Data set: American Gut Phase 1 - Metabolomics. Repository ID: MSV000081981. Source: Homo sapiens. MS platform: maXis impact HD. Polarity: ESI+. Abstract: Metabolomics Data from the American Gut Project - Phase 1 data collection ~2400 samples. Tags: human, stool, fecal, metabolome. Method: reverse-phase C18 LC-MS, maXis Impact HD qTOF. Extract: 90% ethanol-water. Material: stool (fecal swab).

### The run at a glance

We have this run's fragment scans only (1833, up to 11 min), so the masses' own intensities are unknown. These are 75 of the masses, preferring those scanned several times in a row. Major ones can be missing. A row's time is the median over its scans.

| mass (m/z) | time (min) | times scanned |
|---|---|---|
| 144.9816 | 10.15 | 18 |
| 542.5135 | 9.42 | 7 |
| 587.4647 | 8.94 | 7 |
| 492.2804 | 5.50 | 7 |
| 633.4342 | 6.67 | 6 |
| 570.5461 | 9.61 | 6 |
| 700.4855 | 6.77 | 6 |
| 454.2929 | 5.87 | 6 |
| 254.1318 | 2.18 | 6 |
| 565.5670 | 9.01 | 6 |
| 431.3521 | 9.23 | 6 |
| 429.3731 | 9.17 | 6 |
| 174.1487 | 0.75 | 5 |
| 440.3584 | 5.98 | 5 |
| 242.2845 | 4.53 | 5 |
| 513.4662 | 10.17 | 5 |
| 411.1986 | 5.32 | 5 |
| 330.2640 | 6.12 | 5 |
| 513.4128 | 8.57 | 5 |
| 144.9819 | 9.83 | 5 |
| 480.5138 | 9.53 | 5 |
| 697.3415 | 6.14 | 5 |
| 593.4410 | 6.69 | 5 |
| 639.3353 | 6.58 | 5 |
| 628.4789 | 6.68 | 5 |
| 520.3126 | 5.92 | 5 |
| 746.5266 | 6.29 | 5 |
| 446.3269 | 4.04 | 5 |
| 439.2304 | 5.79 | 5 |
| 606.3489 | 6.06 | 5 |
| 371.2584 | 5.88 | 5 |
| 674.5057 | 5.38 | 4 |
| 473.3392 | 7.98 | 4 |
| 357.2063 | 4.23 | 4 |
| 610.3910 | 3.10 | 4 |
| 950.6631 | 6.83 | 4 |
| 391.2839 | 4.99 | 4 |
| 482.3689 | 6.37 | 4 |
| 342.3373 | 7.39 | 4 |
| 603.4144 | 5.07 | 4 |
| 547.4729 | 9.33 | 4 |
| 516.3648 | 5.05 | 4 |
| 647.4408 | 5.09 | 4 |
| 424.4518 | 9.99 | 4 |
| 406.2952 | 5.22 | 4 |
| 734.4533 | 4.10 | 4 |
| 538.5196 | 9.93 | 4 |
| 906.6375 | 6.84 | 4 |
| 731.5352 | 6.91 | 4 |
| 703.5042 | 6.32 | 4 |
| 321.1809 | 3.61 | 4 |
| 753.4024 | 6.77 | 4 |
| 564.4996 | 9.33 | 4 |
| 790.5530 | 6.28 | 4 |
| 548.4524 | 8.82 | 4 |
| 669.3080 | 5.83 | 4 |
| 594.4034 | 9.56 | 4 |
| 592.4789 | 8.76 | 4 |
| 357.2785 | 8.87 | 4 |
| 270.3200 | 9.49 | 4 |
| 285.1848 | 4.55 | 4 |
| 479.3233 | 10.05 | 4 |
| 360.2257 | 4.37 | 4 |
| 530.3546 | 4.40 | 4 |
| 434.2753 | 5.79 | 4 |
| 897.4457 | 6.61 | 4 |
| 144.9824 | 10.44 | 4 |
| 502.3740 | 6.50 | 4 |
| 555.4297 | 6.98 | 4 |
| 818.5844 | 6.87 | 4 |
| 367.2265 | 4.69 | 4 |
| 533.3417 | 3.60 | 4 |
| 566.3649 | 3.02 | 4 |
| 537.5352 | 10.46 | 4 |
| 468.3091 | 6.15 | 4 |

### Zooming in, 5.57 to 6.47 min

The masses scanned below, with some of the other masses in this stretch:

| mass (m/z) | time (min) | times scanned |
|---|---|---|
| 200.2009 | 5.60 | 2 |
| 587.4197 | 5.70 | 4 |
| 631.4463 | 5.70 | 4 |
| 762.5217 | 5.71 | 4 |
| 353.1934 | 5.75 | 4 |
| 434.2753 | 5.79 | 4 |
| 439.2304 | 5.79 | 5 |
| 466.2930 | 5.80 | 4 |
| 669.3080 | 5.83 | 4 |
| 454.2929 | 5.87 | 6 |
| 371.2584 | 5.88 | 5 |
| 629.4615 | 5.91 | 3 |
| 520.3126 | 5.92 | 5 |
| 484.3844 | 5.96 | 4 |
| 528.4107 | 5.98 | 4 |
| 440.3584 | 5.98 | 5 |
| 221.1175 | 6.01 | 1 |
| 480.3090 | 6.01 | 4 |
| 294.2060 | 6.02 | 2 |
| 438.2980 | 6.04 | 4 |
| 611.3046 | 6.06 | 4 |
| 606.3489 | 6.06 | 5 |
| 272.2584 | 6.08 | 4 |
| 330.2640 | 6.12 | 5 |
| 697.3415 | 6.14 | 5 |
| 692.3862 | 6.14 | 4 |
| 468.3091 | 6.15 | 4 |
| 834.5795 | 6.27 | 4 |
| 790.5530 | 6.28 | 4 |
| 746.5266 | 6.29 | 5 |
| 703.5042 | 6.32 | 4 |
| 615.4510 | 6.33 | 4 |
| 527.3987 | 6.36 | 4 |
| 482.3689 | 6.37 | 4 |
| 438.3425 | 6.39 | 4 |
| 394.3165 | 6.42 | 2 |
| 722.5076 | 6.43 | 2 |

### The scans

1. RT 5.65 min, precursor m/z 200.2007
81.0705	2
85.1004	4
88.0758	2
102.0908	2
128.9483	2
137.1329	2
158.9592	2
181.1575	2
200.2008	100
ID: Ion C12H26NO+, likely [M+H]+ of C12H25NO; structure open.
Ranked candidates for C12H25NO [M+H]+:
- N-octylbutanamide, CCCCCCCCNC(=O)CCC, p=0.34
- Dodecanamide, CCCCCCCCCCCC(N)=O, p=0.27
- other, p=0.39
Annotated peaks:
- 81.0705 C6H9+
- 85.1004 C6H13+
- 88.0758 C4H10NO+
- 102.0908 C5H12NO+
- 137.1329 C10H17+
- 200.2008 C12H26NO+ precursor

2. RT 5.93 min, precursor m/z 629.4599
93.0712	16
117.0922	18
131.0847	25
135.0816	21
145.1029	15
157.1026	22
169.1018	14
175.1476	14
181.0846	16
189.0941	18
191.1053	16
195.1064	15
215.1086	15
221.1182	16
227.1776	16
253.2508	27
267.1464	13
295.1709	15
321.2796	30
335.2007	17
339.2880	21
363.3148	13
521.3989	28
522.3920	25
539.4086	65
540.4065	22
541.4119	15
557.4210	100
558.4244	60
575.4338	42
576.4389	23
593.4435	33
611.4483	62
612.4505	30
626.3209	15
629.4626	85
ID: Precursor loses H2O to 611.4483. Low-mass fragments fit 169.1018 C13H13+, 131.0847 C10H11+. No confident formula. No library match.

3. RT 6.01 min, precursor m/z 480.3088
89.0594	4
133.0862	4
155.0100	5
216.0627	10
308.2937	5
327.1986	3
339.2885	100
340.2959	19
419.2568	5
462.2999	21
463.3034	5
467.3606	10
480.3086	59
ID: Level 3: LPE 18:1 | C23H46NO7P | [M+H]+.
Annotated peaks:
- 155.0100 C3H8O5P+
- 216.0627 C5H15NO6P+
- 308.2937 C20H38NO+
- 339.2885 C21H39O3+
- 419.2568 C21H40O6P+
- 480.3086 C23H47NO7P+ precursor

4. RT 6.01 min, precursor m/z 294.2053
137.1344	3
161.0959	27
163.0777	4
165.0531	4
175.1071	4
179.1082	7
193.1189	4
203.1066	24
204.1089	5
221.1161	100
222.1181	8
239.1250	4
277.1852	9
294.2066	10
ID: Best ion formula, uncertain: C17H28NO3+. This scan alone may not settle the call.
Annotated peaks:
- 161.0959 C11H13O+
- 221.1161 C13H17O3+
- 294.2066 C17H28NO3+ precursor

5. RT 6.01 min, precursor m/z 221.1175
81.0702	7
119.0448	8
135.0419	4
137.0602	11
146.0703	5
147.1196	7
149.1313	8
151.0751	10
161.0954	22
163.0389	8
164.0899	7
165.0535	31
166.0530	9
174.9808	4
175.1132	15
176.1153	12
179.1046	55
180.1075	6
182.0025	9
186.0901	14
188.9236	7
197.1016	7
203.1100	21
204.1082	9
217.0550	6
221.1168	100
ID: Ion C13H17O3+, likely [M+H]+ of C13H16O3; structure open.

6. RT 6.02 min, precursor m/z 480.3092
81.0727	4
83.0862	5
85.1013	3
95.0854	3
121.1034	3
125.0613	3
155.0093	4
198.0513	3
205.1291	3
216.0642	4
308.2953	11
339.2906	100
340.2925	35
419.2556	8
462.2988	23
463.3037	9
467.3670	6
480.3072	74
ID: Level 3: LPE 18:1 | C23H46NO7P | [M+H]+.
Annotated peaks:
- 83.0862 C6H11+
- 308.2953 C20H38NO+
- 339.2906 C21H39O3+
- 419.2556 C21H40O6P+
- 462.2988 C23H45NO6P+
- 480.3072 C23H47NO7P+ precursor

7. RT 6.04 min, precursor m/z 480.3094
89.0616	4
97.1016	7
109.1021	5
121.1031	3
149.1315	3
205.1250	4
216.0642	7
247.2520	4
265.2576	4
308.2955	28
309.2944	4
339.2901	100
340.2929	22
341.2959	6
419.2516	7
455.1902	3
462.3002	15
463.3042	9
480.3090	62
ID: lysophosphatidylethanolamine; LPE 18:1; C23H46NO7P; [M+H]+. The chain is known only by its carbons and double bonds.
Annotated peaks:
- 97.1016 C7H13+
- 308.2955 C20H38NO+
- 339.2901 C21H39O3+
- 480.3090 C23H47NO7P+ precursor

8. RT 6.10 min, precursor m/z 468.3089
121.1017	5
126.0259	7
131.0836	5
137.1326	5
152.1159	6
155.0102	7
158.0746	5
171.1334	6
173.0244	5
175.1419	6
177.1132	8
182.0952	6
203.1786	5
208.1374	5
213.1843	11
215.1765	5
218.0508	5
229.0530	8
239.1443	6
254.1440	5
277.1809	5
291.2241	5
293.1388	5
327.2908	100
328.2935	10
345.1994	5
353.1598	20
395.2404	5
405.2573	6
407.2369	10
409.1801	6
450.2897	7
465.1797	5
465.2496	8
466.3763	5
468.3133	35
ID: LPE 17:0, C22H46NO7P, [M+H]+; lysophosphatidylethanolamine by its class-specific fragments.
Annotated peaks:
- 121.1017 C9H13+
- 137.1326 C10H17+
- 155.0102 C3H8O5P+
- 182.0952 C13H12N+
- 203.1786 C15H23+
- 213.1843 C13H25O2+
- 327.2908 C20H39O3+

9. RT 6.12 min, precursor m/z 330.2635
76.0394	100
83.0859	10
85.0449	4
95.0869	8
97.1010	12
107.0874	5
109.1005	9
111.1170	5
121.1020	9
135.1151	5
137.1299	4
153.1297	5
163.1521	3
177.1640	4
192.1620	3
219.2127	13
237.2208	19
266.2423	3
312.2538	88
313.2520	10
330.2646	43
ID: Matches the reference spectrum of 3-hydroxyhexadecanoyl glycine. Formula C18H35NO4, ion [M+H]+, structure CCCCCCCCCCCCCC(O)CC(=O)NCC(=O)O. Chain, branch and double-bond positions are not determined. Belongs to Organic acids and derivatives / Carboxylic acids and derivatives.
Annotated peaks:
- 76.0394 C2H6NO2+
- 83.0859 C6H11+
- 97.1010 C7H13+
- 109.1005 C8H13+
- 111.1170 C8H15+
- 177.1640 C13H21+
- 237.2208 C16H29O+
- 312.2538 C18H34NO3+
- 330.2646 C18H36NO4+ precursor

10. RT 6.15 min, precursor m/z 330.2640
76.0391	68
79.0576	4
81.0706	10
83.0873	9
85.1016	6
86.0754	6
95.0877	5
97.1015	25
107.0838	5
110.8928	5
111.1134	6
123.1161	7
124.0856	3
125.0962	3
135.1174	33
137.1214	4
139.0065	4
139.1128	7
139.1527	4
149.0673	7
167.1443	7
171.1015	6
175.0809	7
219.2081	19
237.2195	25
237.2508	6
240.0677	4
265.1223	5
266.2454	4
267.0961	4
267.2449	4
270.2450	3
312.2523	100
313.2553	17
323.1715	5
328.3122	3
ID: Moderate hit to 3-hydroxyhexadecanoyl glycine, CCCCCCCCCCCCCC(O)CC(=O)NCC(=O)O; C18H35NO4 as [M+H]+. The formula is firmer than the structure. Chain isomers are possible. Compound class: Organic acids and derivatives / Carboxylic acids and derivatives.
Annotated peaks:
- 76.0391 C2H6NO2+
- 81.0706 C6H9+
- 85.1016 C6H13+
- 97.1015 C7H13+
- 123.1161 C9H15+
- 125.0962 C8H13O+
- 135.1174 C10H15+
- 237.2195 C16H29O+
- 312.2523 C18H34NO3+

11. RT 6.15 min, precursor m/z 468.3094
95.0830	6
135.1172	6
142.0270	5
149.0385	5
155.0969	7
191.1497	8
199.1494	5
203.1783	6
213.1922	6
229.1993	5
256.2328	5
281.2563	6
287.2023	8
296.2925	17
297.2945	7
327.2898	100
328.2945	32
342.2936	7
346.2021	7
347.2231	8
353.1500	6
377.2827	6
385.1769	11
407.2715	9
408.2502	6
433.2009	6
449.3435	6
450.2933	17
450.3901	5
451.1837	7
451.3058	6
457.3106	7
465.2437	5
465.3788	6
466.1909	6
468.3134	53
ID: Level 3: LPE 17:0 | C22H46NO7P | [M+H]+.
Annotated peaks:
- 135.1172 C10H15+
- 142.0270 C2H9NO4P+
- 203.1783 C15H23+
- 296.2925 C19H38NO+
- 327.2898 C20H39O3+
- 377.2827 C20H42O4P+
- 408.2502 C19H39NO6P+

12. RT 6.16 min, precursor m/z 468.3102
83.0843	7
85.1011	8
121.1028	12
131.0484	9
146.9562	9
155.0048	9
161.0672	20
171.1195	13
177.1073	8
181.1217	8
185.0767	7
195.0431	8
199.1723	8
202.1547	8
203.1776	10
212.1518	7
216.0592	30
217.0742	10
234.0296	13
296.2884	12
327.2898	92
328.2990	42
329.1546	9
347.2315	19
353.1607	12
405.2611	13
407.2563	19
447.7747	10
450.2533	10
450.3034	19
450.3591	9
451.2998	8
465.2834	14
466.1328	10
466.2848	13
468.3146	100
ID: lysophosphatidylethanolamine; LPE 17:0; C22H46NO7P; [M+H]+.
Annotated peaks:
- 85.1011 C6H13+
- 131.0484 C9H7O+
- 181.1217 C11H17O2+
- 327.2898 C20H39O3+
- 407.2563 C20H40O6P+

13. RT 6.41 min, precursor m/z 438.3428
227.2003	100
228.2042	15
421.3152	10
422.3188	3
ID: Likely CCCCCCCCCCCC(=O)OCCOCCOCCOCCOCCO or a close isomer (C22H44O7, [M+NH4]+). Likely class: Fatty Acyls.
Annotated peaks:
- 227.2003 C14H27O2+
- 421.3152 C22H45O7+

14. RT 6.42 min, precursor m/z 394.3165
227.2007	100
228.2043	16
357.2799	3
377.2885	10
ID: Ion C20H44NO6+, likely [M+NH4]+ of C20H40O6; structure open. Much of the strong signal is not assigned to this ion.

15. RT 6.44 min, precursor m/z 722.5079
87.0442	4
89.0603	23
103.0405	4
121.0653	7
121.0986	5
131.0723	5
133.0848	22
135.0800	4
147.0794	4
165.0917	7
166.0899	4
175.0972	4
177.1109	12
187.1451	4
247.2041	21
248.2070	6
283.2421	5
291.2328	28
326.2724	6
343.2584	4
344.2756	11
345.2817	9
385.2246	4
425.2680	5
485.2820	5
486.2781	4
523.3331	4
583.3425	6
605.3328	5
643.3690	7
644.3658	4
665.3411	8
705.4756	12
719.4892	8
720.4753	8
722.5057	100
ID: [M+NH4]+ of C37H68O12; a weak lead is CCCCCCCCCc1ccc(OCCOCCOCCOCCOCCOCCOCCOCCOCCOCCOCCO)cc1 or something close to it.
Ranked candidates for C37H68O12 [M+NH4]+:
- CCCCCCCCCc1ccc(OCCOCCOCCOCCOCCOCCOCCOCCOCCOCCOCCO)cc1, p=0.31
- CCCCCCC(C)(C)c1ccc(OCCOCCOCCOCCOCCOCCOCCOCCOCCOCCOCCO)cc1, p=0.07
- CCC(C)CCC(CC)c1ccc(OCCOCCOCCOCCOCCOCCOCCOCCOCCOCCOCCO)cc1, p=0.05
- CCCCCC(C)(CC)c1ccc(OCCOCCOCCOCCOCCOCCOCCOCCOCCOCCOCCO)cc1, p=0.03
- other, p=0.54
Annotated peaks:
- 87.0442 C4H7O2+
- 89.0603 C4H9O2+
- 121.0653 C8H9O+
- 135.0800 C9H11O+
- 147.0794 C10H11O+
- 165.0917 C10H13O2+
- 175.0972 C8H15O4+
- 177.1109 C8H17O4+
- 247.2041 C17H27O+
- 283.2421 C21H31+
- 291.2328 C19H31O2+
- 385.2246 C23H31NO4+•
- 705.4756 C37H69O12+
- 722.5057 C37H72NO12+ precursor

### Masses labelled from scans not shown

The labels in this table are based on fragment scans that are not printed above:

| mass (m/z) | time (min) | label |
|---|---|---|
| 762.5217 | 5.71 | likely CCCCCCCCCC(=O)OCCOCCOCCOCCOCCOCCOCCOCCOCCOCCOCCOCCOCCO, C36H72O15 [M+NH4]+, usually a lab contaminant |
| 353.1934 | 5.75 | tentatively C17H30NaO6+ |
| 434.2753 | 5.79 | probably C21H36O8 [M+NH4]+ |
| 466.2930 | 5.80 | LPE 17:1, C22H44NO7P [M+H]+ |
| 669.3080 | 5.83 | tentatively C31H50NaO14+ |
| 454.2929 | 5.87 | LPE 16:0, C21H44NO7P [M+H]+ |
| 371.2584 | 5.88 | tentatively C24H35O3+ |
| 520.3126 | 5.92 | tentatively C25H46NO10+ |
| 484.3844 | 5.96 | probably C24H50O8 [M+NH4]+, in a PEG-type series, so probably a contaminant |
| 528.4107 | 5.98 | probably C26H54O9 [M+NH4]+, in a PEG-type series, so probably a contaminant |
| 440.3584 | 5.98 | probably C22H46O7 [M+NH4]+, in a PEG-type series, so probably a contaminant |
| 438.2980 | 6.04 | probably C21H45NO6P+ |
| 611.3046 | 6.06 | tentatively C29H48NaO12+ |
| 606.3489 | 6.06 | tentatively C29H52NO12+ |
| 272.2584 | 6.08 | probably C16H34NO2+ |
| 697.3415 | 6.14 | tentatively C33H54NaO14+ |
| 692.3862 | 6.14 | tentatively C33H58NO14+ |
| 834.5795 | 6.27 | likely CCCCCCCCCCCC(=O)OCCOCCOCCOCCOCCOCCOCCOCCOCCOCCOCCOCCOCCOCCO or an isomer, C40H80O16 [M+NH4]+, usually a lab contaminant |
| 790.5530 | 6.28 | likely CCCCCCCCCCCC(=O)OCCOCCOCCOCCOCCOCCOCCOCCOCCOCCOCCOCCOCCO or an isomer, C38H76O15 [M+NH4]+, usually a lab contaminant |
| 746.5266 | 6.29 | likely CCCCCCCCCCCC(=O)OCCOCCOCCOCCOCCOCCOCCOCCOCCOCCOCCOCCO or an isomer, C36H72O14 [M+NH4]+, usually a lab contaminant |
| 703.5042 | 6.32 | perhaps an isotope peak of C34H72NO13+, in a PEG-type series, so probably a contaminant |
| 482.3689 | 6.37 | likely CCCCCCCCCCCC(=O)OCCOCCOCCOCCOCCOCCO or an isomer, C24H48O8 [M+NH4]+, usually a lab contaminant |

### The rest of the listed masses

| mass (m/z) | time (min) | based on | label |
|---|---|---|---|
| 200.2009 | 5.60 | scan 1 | probably C12H25NO [M+H]+ |
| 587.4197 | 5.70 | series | probably a PEG-type polymer or detergent, one of a series 44.026 Da apart in neutral mass |
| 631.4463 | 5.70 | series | probably a PEG-type polymer or detergent, one of a series 44.026 Da apart in neutral mass |
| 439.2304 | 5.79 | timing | probably [M+Na]+ of the molecule that gives 434.2753 (C21H36O8) |
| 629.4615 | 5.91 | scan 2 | unknown |
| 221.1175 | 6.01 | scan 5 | probably C13H16O3 [M+H]+ |
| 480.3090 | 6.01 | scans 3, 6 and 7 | LPE 18:1, C23H46NO7P [M+H]+ |
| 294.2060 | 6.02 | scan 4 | tentatively C17H28NO3+ |
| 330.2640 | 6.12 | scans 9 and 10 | putatively 3-hydroxyhexadecanoyl glycine or an isomer, C18H35NO4 [M+H]+ |
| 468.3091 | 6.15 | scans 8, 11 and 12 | LPE 17:0, C22H46NO7P [M+H]+ |
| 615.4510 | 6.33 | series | probably a PEG-type polymer or detergent, one of a series 44.026 Da apart in neutral mass |
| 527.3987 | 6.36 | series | probably a PEG-type polymer or detergent, one of a series 44.026 Da apart in neutral mass |
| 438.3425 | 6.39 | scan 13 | likely CCCCCCCCCCCC(=O)OCCOCCOCCOCCOCCO or an isomer, C22H44O7 [M+NH4]+, usually a lab contaminant |
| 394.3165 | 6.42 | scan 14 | probably C20H40O6 [M+NH4]+ (the spectrum may be mixed) |
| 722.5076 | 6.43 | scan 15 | tentatively CCCCCCCCCc1ccc(OCCOCCOCCOCCOCCOCCOCCOCCOCCOCCOCCO)cc1 or an isomer, C37H68O12 [M+NH4]+, usually a lab contaminant |

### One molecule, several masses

- At 5.79 min, 2 masses probably come from one molecule, C21H36O8: 434.2753 [M+NH4]+ and 439.2304 [M+Na]+.